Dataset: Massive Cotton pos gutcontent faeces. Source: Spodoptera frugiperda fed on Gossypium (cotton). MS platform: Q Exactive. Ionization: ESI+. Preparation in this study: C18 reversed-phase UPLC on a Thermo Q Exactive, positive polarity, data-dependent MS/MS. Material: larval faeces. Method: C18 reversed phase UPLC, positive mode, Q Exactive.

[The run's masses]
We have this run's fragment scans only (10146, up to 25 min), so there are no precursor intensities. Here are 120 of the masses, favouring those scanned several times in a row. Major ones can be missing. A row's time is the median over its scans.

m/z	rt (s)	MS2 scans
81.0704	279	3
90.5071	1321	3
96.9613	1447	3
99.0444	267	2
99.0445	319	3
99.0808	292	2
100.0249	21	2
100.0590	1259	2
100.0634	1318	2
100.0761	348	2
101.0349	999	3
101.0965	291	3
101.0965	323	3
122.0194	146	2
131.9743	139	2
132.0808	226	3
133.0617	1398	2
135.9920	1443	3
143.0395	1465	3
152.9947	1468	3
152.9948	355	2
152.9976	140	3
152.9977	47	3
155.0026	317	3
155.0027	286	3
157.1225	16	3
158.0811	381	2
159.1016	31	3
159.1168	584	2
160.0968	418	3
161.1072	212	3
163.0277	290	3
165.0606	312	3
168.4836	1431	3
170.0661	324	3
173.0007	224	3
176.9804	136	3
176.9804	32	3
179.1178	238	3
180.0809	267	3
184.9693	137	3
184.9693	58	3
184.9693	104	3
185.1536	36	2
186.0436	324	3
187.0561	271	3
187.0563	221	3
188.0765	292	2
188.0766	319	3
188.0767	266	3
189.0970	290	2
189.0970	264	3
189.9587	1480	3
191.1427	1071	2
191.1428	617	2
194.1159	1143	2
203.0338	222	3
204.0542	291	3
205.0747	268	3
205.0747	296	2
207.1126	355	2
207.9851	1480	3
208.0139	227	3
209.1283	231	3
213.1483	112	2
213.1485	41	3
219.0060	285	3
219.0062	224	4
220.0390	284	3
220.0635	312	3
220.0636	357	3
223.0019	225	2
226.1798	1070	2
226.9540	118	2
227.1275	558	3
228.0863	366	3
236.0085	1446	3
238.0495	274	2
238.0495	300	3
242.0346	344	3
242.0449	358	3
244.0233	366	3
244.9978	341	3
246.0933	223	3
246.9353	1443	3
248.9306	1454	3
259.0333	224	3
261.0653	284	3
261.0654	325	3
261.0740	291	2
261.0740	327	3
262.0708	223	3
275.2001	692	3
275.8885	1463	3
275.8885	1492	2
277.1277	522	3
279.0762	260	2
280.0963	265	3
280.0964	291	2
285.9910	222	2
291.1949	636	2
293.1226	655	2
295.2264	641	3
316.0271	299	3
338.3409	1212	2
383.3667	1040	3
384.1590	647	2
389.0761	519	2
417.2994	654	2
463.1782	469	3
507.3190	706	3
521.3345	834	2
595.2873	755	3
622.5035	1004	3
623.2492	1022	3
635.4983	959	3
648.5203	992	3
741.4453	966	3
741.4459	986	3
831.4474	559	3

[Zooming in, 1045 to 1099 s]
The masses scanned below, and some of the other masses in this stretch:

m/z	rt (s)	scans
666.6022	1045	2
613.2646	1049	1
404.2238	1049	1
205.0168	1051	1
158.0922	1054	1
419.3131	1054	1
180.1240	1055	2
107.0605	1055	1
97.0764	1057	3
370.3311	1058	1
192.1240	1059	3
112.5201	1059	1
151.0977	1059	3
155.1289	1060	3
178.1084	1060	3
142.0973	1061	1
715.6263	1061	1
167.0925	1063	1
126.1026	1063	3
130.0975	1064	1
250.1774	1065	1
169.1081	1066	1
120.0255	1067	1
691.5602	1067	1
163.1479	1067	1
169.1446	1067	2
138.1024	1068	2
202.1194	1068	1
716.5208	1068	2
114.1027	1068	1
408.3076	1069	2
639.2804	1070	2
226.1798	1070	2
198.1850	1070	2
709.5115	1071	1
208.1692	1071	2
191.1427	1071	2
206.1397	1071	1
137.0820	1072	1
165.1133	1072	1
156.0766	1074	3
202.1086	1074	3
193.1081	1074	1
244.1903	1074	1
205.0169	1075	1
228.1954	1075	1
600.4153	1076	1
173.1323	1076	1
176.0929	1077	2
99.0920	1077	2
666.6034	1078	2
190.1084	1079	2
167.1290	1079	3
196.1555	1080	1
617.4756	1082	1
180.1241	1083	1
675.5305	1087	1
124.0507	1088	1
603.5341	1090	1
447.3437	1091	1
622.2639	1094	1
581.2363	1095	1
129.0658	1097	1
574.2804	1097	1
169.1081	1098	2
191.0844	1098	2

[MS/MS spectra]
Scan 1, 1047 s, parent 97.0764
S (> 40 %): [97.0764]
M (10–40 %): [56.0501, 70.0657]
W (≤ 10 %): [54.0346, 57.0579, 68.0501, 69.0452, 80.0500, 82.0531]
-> Ion formula C5H9N2+; adduct and structure open. Estimated probability 1.00.
Assigned peaks:
- m/z 97.0764 precursor
- m/z 80.0500 C5H6N+ (loss of NH3)
- m/z 70.0657 C4H8N+ (loss of HCN)
- m/z 68.0501 C4H6N+ (loss of CH3N)
- m/z 56.0501 C3H6N+ (loss of C2H3N)
- m/z 54.0346 C3H4N+ (loss of C2H5N)

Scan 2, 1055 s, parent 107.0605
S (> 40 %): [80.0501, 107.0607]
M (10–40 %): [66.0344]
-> Likely formula C6H6N2 ([M+H]+, ion C6H7N2+). Estimated probability 0.92.
Possible structures for C6H6N2 [M+H]+ (probability):
- 8% hex-3-enedinitrile, N#CCC=CCC#N
- 3% 2-Methyleneglutaronitrile, C=C(C#N)CCC#N
- 89% other
Assigned peaks:
- m/z 107.0607 precursor
- m/z 80.0501 C5H6N+ (loss of HCN)
- m/z 66.0344 C4H4N+ (loss of C2H3N)

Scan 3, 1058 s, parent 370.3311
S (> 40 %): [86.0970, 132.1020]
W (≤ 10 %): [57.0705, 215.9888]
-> Likely formula C22H43NO3 ([M+H]+, ion C22H44NO3+). Estimated probability 0.99. Likely class: Carboxylic acids and derivatives.
Assigned peaks:
- m/z 132.1020 C6H14NO2+
- m/z 86.0970 C5H12N+
- m/z 57.0705 C4H9+

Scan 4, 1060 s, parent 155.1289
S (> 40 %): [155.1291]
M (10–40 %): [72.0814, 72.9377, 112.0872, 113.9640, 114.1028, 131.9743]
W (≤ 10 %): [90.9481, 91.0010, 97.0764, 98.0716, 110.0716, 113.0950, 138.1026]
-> Ion formula C7H15N4+; adduct and structure open. Estimated probability 0.99.
Assigned peaks:
- m/z 155.1291 precursor
- m/z 138.1026 C7H12N3+ (loss of NH3)
- m/z 114.1028 C5H12N3+ (loss of C2H3N)
- m/z 112.0872 C5H10N3+ (loss of C2H5N)
- m/z 110.0716 C5H8N3+ (loss of C2H7N)
- m/z 98.0716 C4H8N3+ (loss of C3H7N)
- m/z 97.0764 C5H9N2+ (loss of C2H6N2)
- m/z 72.0814 C4H10N+ (loss of C3H5N3)

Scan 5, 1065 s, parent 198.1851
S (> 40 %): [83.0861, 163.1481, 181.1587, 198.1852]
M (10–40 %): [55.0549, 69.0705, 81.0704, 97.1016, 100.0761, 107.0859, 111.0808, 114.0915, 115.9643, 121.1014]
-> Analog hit: 12-Hydroxy lauric acid | O=C(O)CCCCCCCCCCCO | [M+H-H2O]+ | delta -0.9840 | +HN -O. Ion formula C12H24NO+. Most simply O replaced by NH (such as acid to amide), position undetermined. The formula is firmer than the structure.
Assigned peaks:
- m/z 198.1852 precursor
- m/z 181.1587 C12H21O+ (loss of NH3)
- m/z 163.1481 C12H19+ (loss of H2O + NH3)
- m/z 121.1014 C9H13+
- m/z 114.0915 C6H12NO+ (loss of C6H12)
- m/z 111.0808 C7H11O+ (loss of C5H13N)
- m/z 107.0859 C8H11+
- m/z 100.0761 C5H10NO+ (loss of C7H14)
- m/z 97.1016 C7H13+
- m/z 83.0861 C6H11+
- m/z 81.0704 C6H9+
- m/z 69.0705 C5H9+
- m/z 55.0549 C4H7+

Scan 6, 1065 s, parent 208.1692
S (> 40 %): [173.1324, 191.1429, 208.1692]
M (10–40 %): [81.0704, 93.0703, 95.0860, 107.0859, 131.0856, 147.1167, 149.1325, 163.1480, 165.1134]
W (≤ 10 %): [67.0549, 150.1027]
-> Ion formula C13H22NO+; adduct and structure open. Estimated probability 0.99.
Assigned peaks:
- m/z 208.1692 precursor
- m/z 191.1429 C13H19O+ (loss of NH3)
- m/z 173.1324 C13H17+ (loss of H2O + NH3)
- m/z 163.1480 C12H19+ (loss of CH3NO)
- m/z 149.1325 C11H17+ (loss of C2H5NO)
- m/z 147.1167 C11H15+ (loss of C2H7NO)
- m/z 131.0856 C10H11+
- m/z 107.0859 C8H11+
- m/z 95.0860 C7H11+
- m/z 93.0703 C7H9+
- m/z 81.0704 C6H9+
- m/z 67.0549 C5H7+

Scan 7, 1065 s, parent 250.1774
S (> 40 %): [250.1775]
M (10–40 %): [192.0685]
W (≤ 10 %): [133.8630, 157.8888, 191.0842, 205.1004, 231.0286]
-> Best ion formula, uncertain: C13H25NNaO2+. This ion alone may not settle the call.

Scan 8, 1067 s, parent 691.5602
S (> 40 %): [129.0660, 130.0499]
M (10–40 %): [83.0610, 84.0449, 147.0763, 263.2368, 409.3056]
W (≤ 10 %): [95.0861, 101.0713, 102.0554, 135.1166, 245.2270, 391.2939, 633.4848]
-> Likely formula C41H74N2O6 ([M+H]+, ion C41H75N2O6+). Estimated probability 0.87.
Possible structures for C41H74N2O6 [M+H]+ (probability):
- 11% CCCCCCCCC=CCCCCCCCC(=O)OC(CC=CCCCCCCCC(=O)NC(CCC(N)=O)C(=O)O)CCCCCC (in silico)
- 10% CCCCCCCCC=CCCCCCCCC(=O)OC(C=CCCCCCCCC)CCCCCCC(=O)NC(CCC(N)=O)C(=O)O (in silico)
- 79% other
Assigned peaks:
- m/z 633.4848 C37H65N2O6+ (loss of C4H10)
- m/z 409.3056 C23H41N2O4+
- m/z 263.2368 C18H31O+
- m/z 245.2270 C18H29+
- m/z 147.0763 C5H11N2O3+
- m/z 135.1166 C10H15+
- m/z 130.0499 C5H8NO3+
- m/z 129.0660 C5H9N2O2+
- m/z 102.0554 C4H8NO2+
- m/z 101.0713 C4H9N2O+
- m/z 95.0861 C7H11+
- m/z 84.0449 C4H6NO+
- m/z 83.0610 C4H7N2+

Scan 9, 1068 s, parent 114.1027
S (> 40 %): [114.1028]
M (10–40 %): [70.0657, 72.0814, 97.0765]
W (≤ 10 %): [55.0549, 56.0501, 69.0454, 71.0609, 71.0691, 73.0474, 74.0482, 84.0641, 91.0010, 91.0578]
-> Ion formula C5H12N3+; adduct and structure open. Estimated probability 1.00.
Assigned peaks:
- m/z 114.1028 precursor
- m/z 97.0765 C5H9N2+ (loss of NH3)
- m/z 72.0814 C4H10N+ (loss of CH2N2)
- m/z 71.0609 C3H7N2+ (loss of C2H5N)
- m/z 70.0657 C4H8N+ (loss of CH4N2)
- m/z 69.0454 C3H5N2+ (loss of C2H7N)
- m/z 56.0501 C3H6N+ (loss of C2H6N2)
- m/z 55.0549 C4H7+ (loss of CH5N3)

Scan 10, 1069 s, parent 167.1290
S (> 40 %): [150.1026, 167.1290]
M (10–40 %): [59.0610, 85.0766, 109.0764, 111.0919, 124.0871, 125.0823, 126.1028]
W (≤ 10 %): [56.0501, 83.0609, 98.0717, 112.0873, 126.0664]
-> Ion formula C8H15N4+; adduct and structure open. Estimated probability 0.99.
Assigned peaks:
- m/z 167.1290 precursor
- m/z 150.1026 C8H12N3+ (loss of NH3)
- m/z 126.1028 C6H12N3+ (loss of C2H3N)
- m/z 125.0823 C5H9N4+ (loss of C3H6)
- m/z 124.0871 C6H10N3+ (loss of C2H5N)
- m/z 112.0873 C5H10N3+ (loss of C3H5N)
- m/z 111.0919 C6H11N2+ (loss of C2H4N2)
- m/z 109.0764 C6H9N2+ (loss of C2H6N2)
- m/z 98.0717 C4H8N3+ (loss of C4H7N)
- m/z 85.0766 C4H9N2+ (loss of C4H6N2)
- m/z 83.0609 C4H7N2+ (loss of C4H8N2)
- m/z 59.0610 C2H7N2+
- m/z 56.0501 C3H6N+

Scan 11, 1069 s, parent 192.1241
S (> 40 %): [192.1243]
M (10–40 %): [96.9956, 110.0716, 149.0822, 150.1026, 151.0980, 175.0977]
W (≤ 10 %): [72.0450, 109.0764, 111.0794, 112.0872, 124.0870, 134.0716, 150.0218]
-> Ion formula C9H14N5+; adduct and structure open. Estimated probability 1.00.
Assigned peaks:
- m/z 192.1243 precursor
- m/z 175.0977 C9H11N4+ (loss of NH3)
- m/z 151.0980 C7H11N4+ (loss of C2H3N)
- m/z 150.1026 C8H12N3+ (loss of CH2N2)
- m/z 149.0822 C7H9N4+ (loss of C2H5N)
- m/z 134.0716 C7H8N3+ (loss of C2H6N2)
- m/z 124.0870 C6H10N3+ (loss of C3H4N2)
- m/z 112.0872 C5H10N3+ (loss of C4H4N2)
- m/z 110.0716 C5H8N3+ (loss of C4H6N2)
- m/z 109.0764 C6H9N2+ (loss of C3H5N3)

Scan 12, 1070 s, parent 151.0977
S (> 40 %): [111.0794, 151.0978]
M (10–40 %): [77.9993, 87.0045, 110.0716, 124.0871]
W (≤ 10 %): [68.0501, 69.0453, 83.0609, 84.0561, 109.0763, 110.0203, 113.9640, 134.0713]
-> Ion formula C7H11N4+; adduct and structure open. Estimated probability 0.94.
Assigned peaks:
- m/z 151.0978 precursor
- m/z 134.0713 C7H8N3+ (loss of NH3)
- m/z 124.0871 C6H10N3+ (loss of HCN)
- m/z 110.0716 C5H8N3+ (loss of C2H3N)
- m/z 109.0763 C6H9N2+ (loss of CH2N2)
- m/z 84.0561 C3H6N3+ (loss of C4H5N)
- m/z 83.0609 C4H7N2+ (loss of C3H4N2)
- m/z 69.0453 C3H5N2+ (loss of C4H6N2)
- m/z 68.0501 C4H6N+ (loss of C3H5N3)

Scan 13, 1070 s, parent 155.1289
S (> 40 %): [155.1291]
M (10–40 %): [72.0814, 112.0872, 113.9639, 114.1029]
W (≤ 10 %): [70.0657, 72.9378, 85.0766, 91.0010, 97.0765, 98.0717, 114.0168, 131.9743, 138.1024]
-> Ion formula C7H15N4+; adduct and structure open. Estimated probability 0.99.
Assigned peaks:
- m/z 155.1291 precursor
- m/z 138.1024 C7H12N3+ (loss of NH3)
- m/z 114.1029 C5H12N3+ (loss of C2H3N)
- m/z 112.0872 C5H10N3+ (loss of C2H5N)
- m/z 98.0717 C4H8N3+ (loss of C3H7N)
- m/z 97.0765 C5H9N2+ (loss of C2H6N2)
- m/z 85.0766 C4H9N2+ (loss of C3H6N2)
- m/z 72.0814 C4H10N+ (loss of C3H5N3)
- m/z 70.0657 C4H8N+ (loss of C3H7N3)

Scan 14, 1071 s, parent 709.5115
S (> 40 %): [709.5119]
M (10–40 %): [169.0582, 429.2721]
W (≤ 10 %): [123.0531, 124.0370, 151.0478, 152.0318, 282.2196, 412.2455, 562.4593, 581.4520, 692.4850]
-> Likely formula C41H70N2O6 ([M+Na]+, ion C41H70N2NaO6+). Estimated probability 0.97. Likely class: Carboxylic acids and derivatives.
Possible structures for C41H70N2O6 [M+Na]+ (probability):
- 11% CCCCCC=CCC=CCCCCCCCC(=O)OC(C)CCCC=CCC=CCCCCCCCC(=O)NC(CCC(N)=O)C(=O)O
- 4% CCCCCC=CCC=CCCCCCCCC(=O)OC(C=CCC=CCCCCC)CCCCCCC(=O)NC(CCC(N)=O)C(=O)O (in silico)
- 85% other
Assigned peaks:
- m/z 709.5119 precursor
- m/z 562.4593 C36H61NNaO2+
- m/z 429.2721 C23H38N2NaO4+
- m/z 412.2455 C23H35NNaO4+
- m/z 169.0582 C5H10N2NaO3+
- m/z 152.0318 C5H7NNaO3+
- m/z 151.0478 C5H8N2NaO2+
- m/z 123.0531 C4H8N2NaO+

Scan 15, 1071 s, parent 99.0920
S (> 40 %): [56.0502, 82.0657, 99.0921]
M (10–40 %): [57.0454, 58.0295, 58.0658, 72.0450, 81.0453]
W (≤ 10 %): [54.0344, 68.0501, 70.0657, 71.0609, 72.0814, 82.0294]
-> Ion formula C5H11N2+; adduct and structure open. Estimated probability 0.99.
Assigned peaks:
- m/z 99.0921 precursor
- m/z 82.0657 C5H8N+ (loss of NH3)
- m/z 71.0609 C3H7N2+ (loss of C2H4)
- m/z 58.0658 C3H8N+ (loss of C2H3N)
- m/z 57.0454 C2H5N2+ (loss of C3H6)
- m/z 56.0502 C3H6N+ (loss of C2H5N)
- m/z 54.0344 C3H4N+ (loss of C2H7N)

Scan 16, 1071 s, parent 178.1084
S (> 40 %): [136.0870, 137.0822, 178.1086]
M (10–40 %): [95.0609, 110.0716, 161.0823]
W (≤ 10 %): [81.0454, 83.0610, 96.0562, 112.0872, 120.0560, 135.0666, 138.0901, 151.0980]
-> Ion formula C8H12N5+; adduct and structure open. Estimated probability 1.00.
Assigned peaks:
- m/z 178.1086 precursor
- m/z 161.0823 C8H9N4+ (loss of NH3)
- m/z 151.0980 C7H11N4+ (loss of HCN)
- m/z 137.0822 C6H9N4+ (loss of C2H3N)
- m/z 136.0870 C7H10N3+ (loss of CH2N2)
- m/z 135.0666 C6H7N4+ (loss of C2H5N)
- m/z 120.0560 C6H6N3+ (loss of C2H6N2)
- m/z 112.0872 C5H10N3+ (loss of C3H2N2)
- m/z 110.0716 C5H8N3+ (loss of C3H4N2)
- m/z 96.0562 C4H6N3+ (loss of C4H6N2)
- m/z 95.0609 C5H7N2+ (loss of C3H5N3)
- m/z 83.0610 C4H7N2+ (loss of C4H5N3)
- m/z 81.0454 C4H5N2+ (loss of C4H7N3)

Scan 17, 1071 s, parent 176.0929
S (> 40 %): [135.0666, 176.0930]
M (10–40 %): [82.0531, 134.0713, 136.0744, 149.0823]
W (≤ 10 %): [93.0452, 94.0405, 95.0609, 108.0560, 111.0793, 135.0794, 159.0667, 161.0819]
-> Ion formula C8H10N5+; adduct and structure open. Estimated probability 0.99.
Assigned peaks:
- m/z 176.0930 precursor
- m/z 159.0667 C8H7N4+ (loss of NH3)
- m/z 149.0823 C7H9N4+ (loss of HCN)
- m/z 136.0744 C6H8N4+•
- m/z 135.0794 C7H9N3+•
- m/z 135.0666 C6H7N4+ (loss of C2H3N)
- m/z 134.0713 C7H8N3+ (loss of CH2N2)
- m/z 108.0560 C5H6N3+ (loss of C3H4N2)
- m/z 95.0609 C5H7N2+ (loss of C3H3N3)
- m/z 94.0405 C4H4N3+ (loss of C4H6N2)
- m/z 93.0452 C5H5N2+ (loss of C3H5N3)

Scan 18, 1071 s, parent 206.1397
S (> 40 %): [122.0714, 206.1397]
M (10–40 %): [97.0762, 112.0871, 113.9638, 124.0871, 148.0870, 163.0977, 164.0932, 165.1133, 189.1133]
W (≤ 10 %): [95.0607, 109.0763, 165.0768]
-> Best ion formula, uncertain: C10H16N5+. Estimated probability 0.80.
Assigned peaks:
- m/z 206.1397 precursor
- m/z 189.1133 C10H13N4+ (loss of NH3)
- m/z 165.1133 C8H13N4+ (loss of C2H3N)
- m/z 164.0932 C7H10N5+ (loss of C3H6)
- m/z 163.0977 C8H11N4+ (loss of C2H5N)
- m/z 148.0870 C8H10N3+ (loss of C2H6N2)
- m/z 124.0871 C6H10N3+ (loss of C4H6N2)
- m/z 122.0714 C6H8N3+ (loss of C4H8N2)
- m/z 112.0871 C5H10N3+ (loss of C5H6N2)
- m/z 109.0763 C6H9N2+ (loss of C4H7N3)
- m/z 97.0762 C5H9N2+
- m/z 95.0607 C5H7N2+

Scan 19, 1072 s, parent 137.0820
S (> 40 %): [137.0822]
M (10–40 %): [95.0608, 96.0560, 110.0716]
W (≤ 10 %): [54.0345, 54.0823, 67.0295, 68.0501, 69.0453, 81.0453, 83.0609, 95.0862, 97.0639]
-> Ion formula C6H9N4+; adduct and structure open. Estimated probability 1.00.
Assigned peaks:
- m/z 137.0822 precursor
- m/z 110.0716 C5H8N3+ (loss of HCN)
- m/z 96.0560 C4H6N3+ (loss of C2H3N)
- m/z 95.0608 C5H7N2+ (loss of CH2N2)
- m/z 83.0609 C4H7N2+ (loss of C2H2N2)
- m/z 81.0453 C4H5N2+ (loss of C2H4N2)
- m/z 69.0453 C3H5N2+ (loss of C3H4N2)
- m/z 68.0501 C4H6N+ (loss of C2H3N3)
- m/z 67.0295 C3H3N2+ (loss of C3H6N2)
- m/z 54.0345 C3H4N+ (loss of C3H5N3)

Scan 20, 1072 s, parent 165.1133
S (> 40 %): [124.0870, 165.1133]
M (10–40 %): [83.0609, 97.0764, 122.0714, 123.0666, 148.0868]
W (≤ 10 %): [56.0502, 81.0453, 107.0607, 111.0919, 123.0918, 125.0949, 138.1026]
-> Ion formula C8H13N4+; adduct and structure open. Estimated probability 1.00.
Assigned peaks:
- m/z 165.1133 precursor
- m/z 148.0868 C8H10N3+ (loss of NH3)
- m/z 138.1026 C7H12N3+ (loss of HCN)
- m/z 124.0870 C6H10N3+ (loss of C2H3N)
- m/z 123.0918 C7H11N2+ (loss of CH2N2)
- m/z 123.0666 C5H7N4+ (loss of C3H6)
- m/z 122.0714 C6H8N3+ (loss of C2H5N)
- m/z 111.0919 C6H11N2+ (loss of C2H2N2)
- m/z 107.0607 C6H7N2+ (loss of C2H6N2)
- m/z 97.0764 C5H9N2+ (loss of C3H4N2)
- m/z 83.0609 C4H7N2+ (loss of C4H6N2)
- m/z 81.0453 C4H5N2+ (loss of C4H8N2)
- m/z 56.0502 C3H6N+

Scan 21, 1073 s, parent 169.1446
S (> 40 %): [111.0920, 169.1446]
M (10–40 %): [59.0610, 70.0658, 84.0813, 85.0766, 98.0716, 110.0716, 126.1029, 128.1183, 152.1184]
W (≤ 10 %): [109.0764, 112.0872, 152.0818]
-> Ion formula C8H17N4+; adduct and structure open. Estimated probability 0.99.
Assigned peaks:
- m/z 169.1446 precursor
- m/z 152.1184 C8H14N3+ (loss of NH3)
- m/z 128.1183 C6H14N3+ (loss of C2H3N)
- m/z 126.1029 C6H12N3+ (loss of C2H5N)
- m/z 112.0872 C5H10N3+ (loss of C3H7N)
- m/z 111.0920 C6H11N2+ (loss of C2H6N2)
- m/z 110.0716 C5H8N3+ (loss of C3H9N)
- m/z 109.0764 C6H9N2+ (loss of C2H8N2)
- m/z 98.0716 C4H8N3+ (loss of C4H9N)
- m/z 85.0766 C4H9N2+ (loss of C4H8N2)
- m/z 84.0813 C5H10N+ (loss of C3H7N3)
- m/z 70.0658 C4H8N+ (loss of C4H9N3)
- m/z 59.0610 C2H7N2+

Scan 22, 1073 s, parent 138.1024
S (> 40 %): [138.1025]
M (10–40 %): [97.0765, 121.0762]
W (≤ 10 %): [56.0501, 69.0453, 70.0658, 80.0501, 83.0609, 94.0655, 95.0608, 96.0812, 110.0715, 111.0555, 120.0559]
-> Ion formula C7H12N3+; adduct and structure open. Estimated probability 1.00.
Assigned peaks:
- m/z 138.1025 precursor
- m/z 121.0762 C7H9N2+ (loss of NH3)
- m/z 110.0715 C5H8N3+ (loss of C2H4)
- m/z 97.0765 C5H9N2+ (loss of C2H3N)
- m/z 96.0812 C6H10N+ (loss of CH2N2)
- m/z 95.0608 C5H7N2+ (loss of C2H5N)
- m/z 94.0655 C6H8N+ (loss of CH4N2)
- m/z 83.0609 C4H7N2+ (loss of C3H5N)
- m/z 80.0501 C5H6N+ (loss of C2H6N2)
- m/z 70.0658 C4H8N+ (loss of C3H4N2)
- m/z 69.0453 C3H5N2+ (loss of C4H7N)
- m/z 56.0501 C3H6N+ (loss of C4H6N2)

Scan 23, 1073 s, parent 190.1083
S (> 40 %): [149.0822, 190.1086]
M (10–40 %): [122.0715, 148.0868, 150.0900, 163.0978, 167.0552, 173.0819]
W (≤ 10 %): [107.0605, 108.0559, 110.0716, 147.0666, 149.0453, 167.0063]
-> Best ion formula, uncertain: C9H12N5+. Estimated probability 0.76.
Assigned peaks:
- m/z 190.1086 precursor
- m/z 173.0819 C9H9N4+ (loss of NH3)
- m/z 163.0978 C8H11N4+ (loss of HCN)
- m/z 150.0900 C7H10N4+•
- m/z 149.0822 C7H9N4+ (loss of C2H3N)
- m/z 148.0868 C8H10N3+ (loss of CH2N2)
- m/z 147.0666 C7H7N4+ (loss of C2H5N)
- m/z 122.0715 C6H8N3+ (loss of C3H4N2)
- m/z 110.0716 C5H8N3+ (loss of C4H4N2)
- m/z 108.0559 C5H6N3+ (loss of C4H6N2)
- m/z 107.0605 C6H7N2+ (loss of C3H5N3)

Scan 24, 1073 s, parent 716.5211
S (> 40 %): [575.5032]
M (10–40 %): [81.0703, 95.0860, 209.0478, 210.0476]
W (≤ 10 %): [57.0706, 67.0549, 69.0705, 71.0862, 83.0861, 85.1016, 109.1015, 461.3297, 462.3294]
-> Level 3: PE 34:2 | C39H74NO8P | [M+H]+.
Assigned peaks:
- m/z 575.5032 C37H67O4+
- m/z 209.0478 C13H7NO2+•
- m/z 109.1015 C8H13+
- m/z 95.0860 C7H11+
- m/z 85.1016 C6H13+
- m/z 83.0861 C6H11+
- m/z 81.0703 C6H9+
- m/z 71.0862 C5H11+
- m/z 69.0705 C5H9+
- m/z 67.0549 C5H7+
- m/z 57.0706 C4H9+

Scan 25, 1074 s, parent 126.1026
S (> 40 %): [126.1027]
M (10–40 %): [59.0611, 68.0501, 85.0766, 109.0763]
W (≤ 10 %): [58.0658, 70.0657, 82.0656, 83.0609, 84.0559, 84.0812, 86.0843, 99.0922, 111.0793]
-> Ion formula C6H12N3+; adduct and structure open. Estimated probability 1.00.
Assigned peaks:
- m/z 126.1027 precursor
- m/z 109.0763 C6H9N2+ (loss of NH3)
- m/z 99.0922 C5H11N2+ (loss of HCN)
- m/z 85.0766 C4H9N2+ (loss of C2H3N)
- m/z 84.0812 C5H10N+ (loss of CH2N2)
- m/z 84.0559 C3H6N3+ (loss of C3H6)
- m/z 83.0609 C4H7N2+ (loss of C2H5N)
- m/z 82.0656 C5H8N+ (loss of CH4N2)
- m/z 70.0657 C4H8N+ (loss of C2H4N2)
- m/z 68.0501 C4H6N+ (loss of C2H6N2)
- m/z 59.0611 C2H7N2+ (loss of C4H5N)
- m/z 58.0658 C3H8N+ (loss of C3H4N2)

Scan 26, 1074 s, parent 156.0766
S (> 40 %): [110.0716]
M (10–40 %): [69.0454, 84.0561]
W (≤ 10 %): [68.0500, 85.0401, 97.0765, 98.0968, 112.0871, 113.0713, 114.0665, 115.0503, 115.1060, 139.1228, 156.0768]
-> Likely formula C6H9N3O2 ([M+H]+, ion C6H10N3O2+). Estimated probability 0.86.
Possible structures for C6H9N3O2 [M+H]+ (probability):
- 13% histidine, NC(Cc1c[nH]cn1)C(=O)O
- 7% 3-(1-Pyrazolyl)-alanine, NC(Cn1cccn1)C(=O)O
- 7% 2-(pyrazol-1-ylamino)propanoic acid, CC(Nn1cccn1)C(=O)O
- 73% other
Assigned peaks:
- m/z 156.0768 precursor
- m/z 115.0503 C4H7N2O2+ (loss of C2H3N)
- m/z 114.0665 C4H8N3O+ (loss of C2H2O)
- m/z 113.0713 C5H9N2O+ (loss of HNCO)
- m/z 112.0871 C5H10N3+ (loss of CO2)
- m/z 110.0716 C5H8N3+ (loss of CH2O2)
- m/z 97.0765 C5H9N2+ (loss of CHNO2)
- m/z 85.0401 C3H5N2O+ (loss of C3H5NO)
- m/z 84.0561 C3H6N3+ (loss of C3H4O2)
- m/z 69.0454 C3H5N2+ (loss of C3H5NO2)
- m/z 68.0500 C4H6N+ (loss of C2H4N2O2)

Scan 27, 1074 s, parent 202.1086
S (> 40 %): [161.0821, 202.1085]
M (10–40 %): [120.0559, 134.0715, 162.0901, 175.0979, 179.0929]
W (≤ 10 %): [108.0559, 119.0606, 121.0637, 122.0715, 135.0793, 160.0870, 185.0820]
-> Ion formula C10H12N5+; adduct and structure open. Estimated probability 0.99.
Assigned peaks:
- m/z 202.1085 precursor
- m/z 185.0820 C10H9N4+ (loss of NH3)
- m/z 175.0979 C9H11N4+ (loss of HCN)
- m/z 162.0901 C8H10N4+•
- m/z 161.0821 C8H9N4+ (loss of C2H3N)
- m/z 160.0870 C9H10N3+ (loss of CH2N2)
- m/z 134.0715 C7H8N3+ (loss of C3H4N2)
- m/z 122.0715 C6H8N3+ (loss of C4H4N2)
- m/z 120.0559 C6H6N3+ (loss of C4H6N2)
- m/z 119.0606 C7H7N2+ (loss of C3H5N3)
- m/z 108.0559 C5H6N3+ (loss of C5H6N2)

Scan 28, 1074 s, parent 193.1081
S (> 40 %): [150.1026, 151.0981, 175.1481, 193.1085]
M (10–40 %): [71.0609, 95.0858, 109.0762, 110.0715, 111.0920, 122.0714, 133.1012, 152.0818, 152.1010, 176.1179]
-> Best ion formula, uncertain: C9H13N4O+. Estimated probability 0.63.
Assigned peaks:
- m/z 193.1085 precursor
- m/z 152.0818 C7H10N3O+ (loss of C2H3N)
- m/z 151.0981 C7H11N4+ (loss of C2H2O)
- m/z 150.1026 C8H12N3+ (loss of HNCO)
- m/z 122.0714 C6H8N3+ (loss of C3H5NO)
- m/z 111.0920 C6H11N2+ (loss of C3H2N2O)
- m/z 110.0715 C5H8N3+ (loss of C4H5NO)
- m/z 109.0762 C6H9N2+ (loss of C3H4N2O)
- m/z 95.0858 C7H11+ (loss of C2H2N4O)
- m/z 71.0609 C3H7N2+

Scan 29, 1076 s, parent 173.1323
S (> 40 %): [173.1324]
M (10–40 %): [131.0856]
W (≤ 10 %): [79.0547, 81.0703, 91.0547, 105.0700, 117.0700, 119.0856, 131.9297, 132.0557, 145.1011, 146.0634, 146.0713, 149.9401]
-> Ion formula C13H17+; adduct and structure open. Estimated probability 0.99.
Assigned peaks:
- m/z 173.1324 precursor
- m/z 145.1011 C11H13+ (loss of C2H4)
- m/z 131.0856 C10H11+ (loss of C3H6)
- m/z 119.0856 C9H11+ (loss of C4H6)
- m/z 117.0700 C9H9+ (loss of C4H8)
- m/z 105.0700 C8H9+ (loss of C5H8)
- m/z 91.0547 C7H7+ (loss of C6H10)
- m/z 81.0703 C6H9+ (loss of C7H8)
- m/z 79.0547 C6H7+ (loss of C7H10)

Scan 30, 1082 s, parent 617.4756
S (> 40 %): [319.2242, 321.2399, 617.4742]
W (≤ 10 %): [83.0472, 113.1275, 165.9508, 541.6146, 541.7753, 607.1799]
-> Best ion formula, uncertain: C36H66NaO6+. Estimated probability 0.61.
Assigned peaks:
- m/z 617.4742 precursor
- m/z 321.2399 C18H34NaO3+
- m/z 319.2242 C18H32NaO3+

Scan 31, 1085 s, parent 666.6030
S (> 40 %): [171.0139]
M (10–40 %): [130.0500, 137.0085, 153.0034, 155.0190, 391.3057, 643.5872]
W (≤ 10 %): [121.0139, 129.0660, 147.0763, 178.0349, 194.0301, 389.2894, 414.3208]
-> Fragments with one fitting formula: 147.0763 C5H11N2O3+, 130.0500 C5H8NO3+, 129.0660 C5H9N2O2+. No confident formula. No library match.

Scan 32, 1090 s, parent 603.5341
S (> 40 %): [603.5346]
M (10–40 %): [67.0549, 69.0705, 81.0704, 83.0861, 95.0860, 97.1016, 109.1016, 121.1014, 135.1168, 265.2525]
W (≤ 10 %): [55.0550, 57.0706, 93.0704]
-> Likely formula C39H72O5 ([M+H-H2O]+, ion C39H71O4+). Estimated probability 0.94. Likely class: Glycerolipids.
Assigned peaks:
- m/z 603.5346 precursor
- m/z 265.2525 C18H33O+
- m/z 135.1168 C10H15+
- m/z 121.1014 C9H13+
- m/z 109.1016 C8H13+
- m/z 97.1016 C7H13+
- m/z 95.0860 C7H11+
- m/z 93.0704 C7H9+
- m/z 83.0861 C6H11+
- m/z 81.0704 C6H9+
- m/z 69.0705 C5H9+
- m/z 67.0549 C5H7+
- m/z 57.0706 C4H9+
- m/z 55.0550 C4H7+

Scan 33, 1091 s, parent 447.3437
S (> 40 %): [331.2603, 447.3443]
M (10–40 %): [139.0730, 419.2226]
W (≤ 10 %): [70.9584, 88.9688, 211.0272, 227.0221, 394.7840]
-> Likely formula C26H48O4 ([M+Na]+, ion C26H48NaO4+).

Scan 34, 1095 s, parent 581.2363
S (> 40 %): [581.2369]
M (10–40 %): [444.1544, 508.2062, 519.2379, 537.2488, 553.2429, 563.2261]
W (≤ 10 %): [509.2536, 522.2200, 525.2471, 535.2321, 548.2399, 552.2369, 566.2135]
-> Precursor loses CO to 553.2429, CO2 to 537.2488, CH2O2 to 535.2321. No confident formula. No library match.

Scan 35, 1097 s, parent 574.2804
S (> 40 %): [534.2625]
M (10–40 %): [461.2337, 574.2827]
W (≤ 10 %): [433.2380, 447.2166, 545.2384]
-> Formula candidates: C34H40NO7+ 0.22. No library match.

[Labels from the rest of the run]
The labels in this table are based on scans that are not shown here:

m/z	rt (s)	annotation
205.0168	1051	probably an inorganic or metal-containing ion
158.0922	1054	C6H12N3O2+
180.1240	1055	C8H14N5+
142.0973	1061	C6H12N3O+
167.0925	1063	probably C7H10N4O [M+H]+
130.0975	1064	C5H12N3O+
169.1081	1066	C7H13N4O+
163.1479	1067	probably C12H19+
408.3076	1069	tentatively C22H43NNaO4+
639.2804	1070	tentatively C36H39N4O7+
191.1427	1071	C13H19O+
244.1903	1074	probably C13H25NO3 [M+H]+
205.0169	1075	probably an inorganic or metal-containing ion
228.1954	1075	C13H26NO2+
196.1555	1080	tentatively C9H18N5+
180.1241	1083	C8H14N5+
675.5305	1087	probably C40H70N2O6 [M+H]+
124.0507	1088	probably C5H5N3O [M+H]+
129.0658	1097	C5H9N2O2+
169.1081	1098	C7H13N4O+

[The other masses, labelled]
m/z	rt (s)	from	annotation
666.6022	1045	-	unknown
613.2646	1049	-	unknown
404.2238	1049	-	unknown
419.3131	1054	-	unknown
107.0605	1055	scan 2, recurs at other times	probably C6H6N2 [M+H]+ (perhaps background, or a peak's tail)
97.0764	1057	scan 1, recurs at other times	C5H9N2+ (perhaps background, or a peak's tail)
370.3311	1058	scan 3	probably C22H43NO3 [M+H]+
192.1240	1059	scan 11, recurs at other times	C9H14N5+ (perhaps background, or a peak's tail)
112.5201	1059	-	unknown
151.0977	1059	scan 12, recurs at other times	C7H11N4+ (perhaps background, or a peak's tail)
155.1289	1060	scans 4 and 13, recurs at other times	C7H15N4+ (perhaps background, or a peak's tail)
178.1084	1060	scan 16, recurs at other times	C8H12N5+ (perhaps background, or a peak's tail)
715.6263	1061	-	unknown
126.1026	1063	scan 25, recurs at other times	C6H12N3+ (perhaps background, or a peak's tail)
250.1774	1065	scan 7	tentatively C13H25NNaO2+
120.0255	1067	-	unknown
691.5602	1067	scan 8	probably C41H74N2O6 [M+H]+
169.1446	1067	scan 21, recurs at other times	C8H17N4+ (perhaps background, or a peak's tail)
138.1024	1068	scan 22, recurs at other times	C7H12N3+ (perhaps background, or a peak's tail)
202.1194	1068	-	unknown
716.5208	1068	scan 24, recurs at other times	PE 34:2, C39H74NO8P [M+H]+ (perhaps background, or a peak's tail)
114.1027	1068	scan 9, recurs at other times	C5H12N3+ (perhaps background, or a peak's tail)
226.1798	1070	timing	probably [M+H-H2O]+ of the molecule that gives 244.1903 (C13H25NO3)
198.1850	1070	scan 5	C12H24NO+
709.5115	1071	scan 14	probably C41H70N2O6 [M+Na]+
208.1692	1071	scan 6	C13H22NO+
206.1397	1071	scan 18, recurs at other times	tentatively C10H16N5+ (perhaps background, or a peak's tail)
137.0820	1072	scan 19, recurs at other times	C6H9N4+ (perhaps background, or a peak's tail)
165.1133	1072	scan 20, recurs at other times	C8H13N4+ (perhaps background, or a peak's tail)
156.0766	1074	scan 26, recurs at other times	probably C6H9N3O2 [M+H]+ (perhaps background, or a peak's tail)
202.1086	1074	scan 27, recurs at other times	C10H12N5+ (perhaps background, or a peak's tail)
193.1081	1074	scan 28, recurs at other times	tentatively C9H13N4O+ (perhaps background, or a peak's tail)
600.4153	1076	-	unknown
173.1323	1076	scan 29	C13H17+
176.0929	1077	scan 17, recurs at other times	C8H10N5+ (perhaps background, or a peak's tail)
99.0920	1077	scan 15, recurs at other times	C5H11N2+ (perhaps background, or a peak's tail)
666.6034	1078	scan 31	unknown
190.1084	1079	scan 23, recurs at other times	tentatively C9H12N5+ (perhaps background, or a peak's tail)
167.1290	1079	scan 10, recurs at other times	C8H15N4+ (perhaps background, or a peak's tail)
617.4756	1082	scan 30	tentatively C36H66NaO6+
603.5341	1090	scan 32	probably C39H72O5 [M+H-H2O]+
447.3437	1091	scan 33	probably C26H48O4 [M+Na]+
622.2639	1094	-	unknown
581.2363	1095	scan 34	unknown
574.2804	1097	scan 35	unknown
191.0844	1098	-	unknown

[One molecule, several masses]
- At 1074 s, 2 masses probably come from one molecule, C13H25NO3: 244.1903 [M+H]+ and 226.1798 [M+H-H2O]+.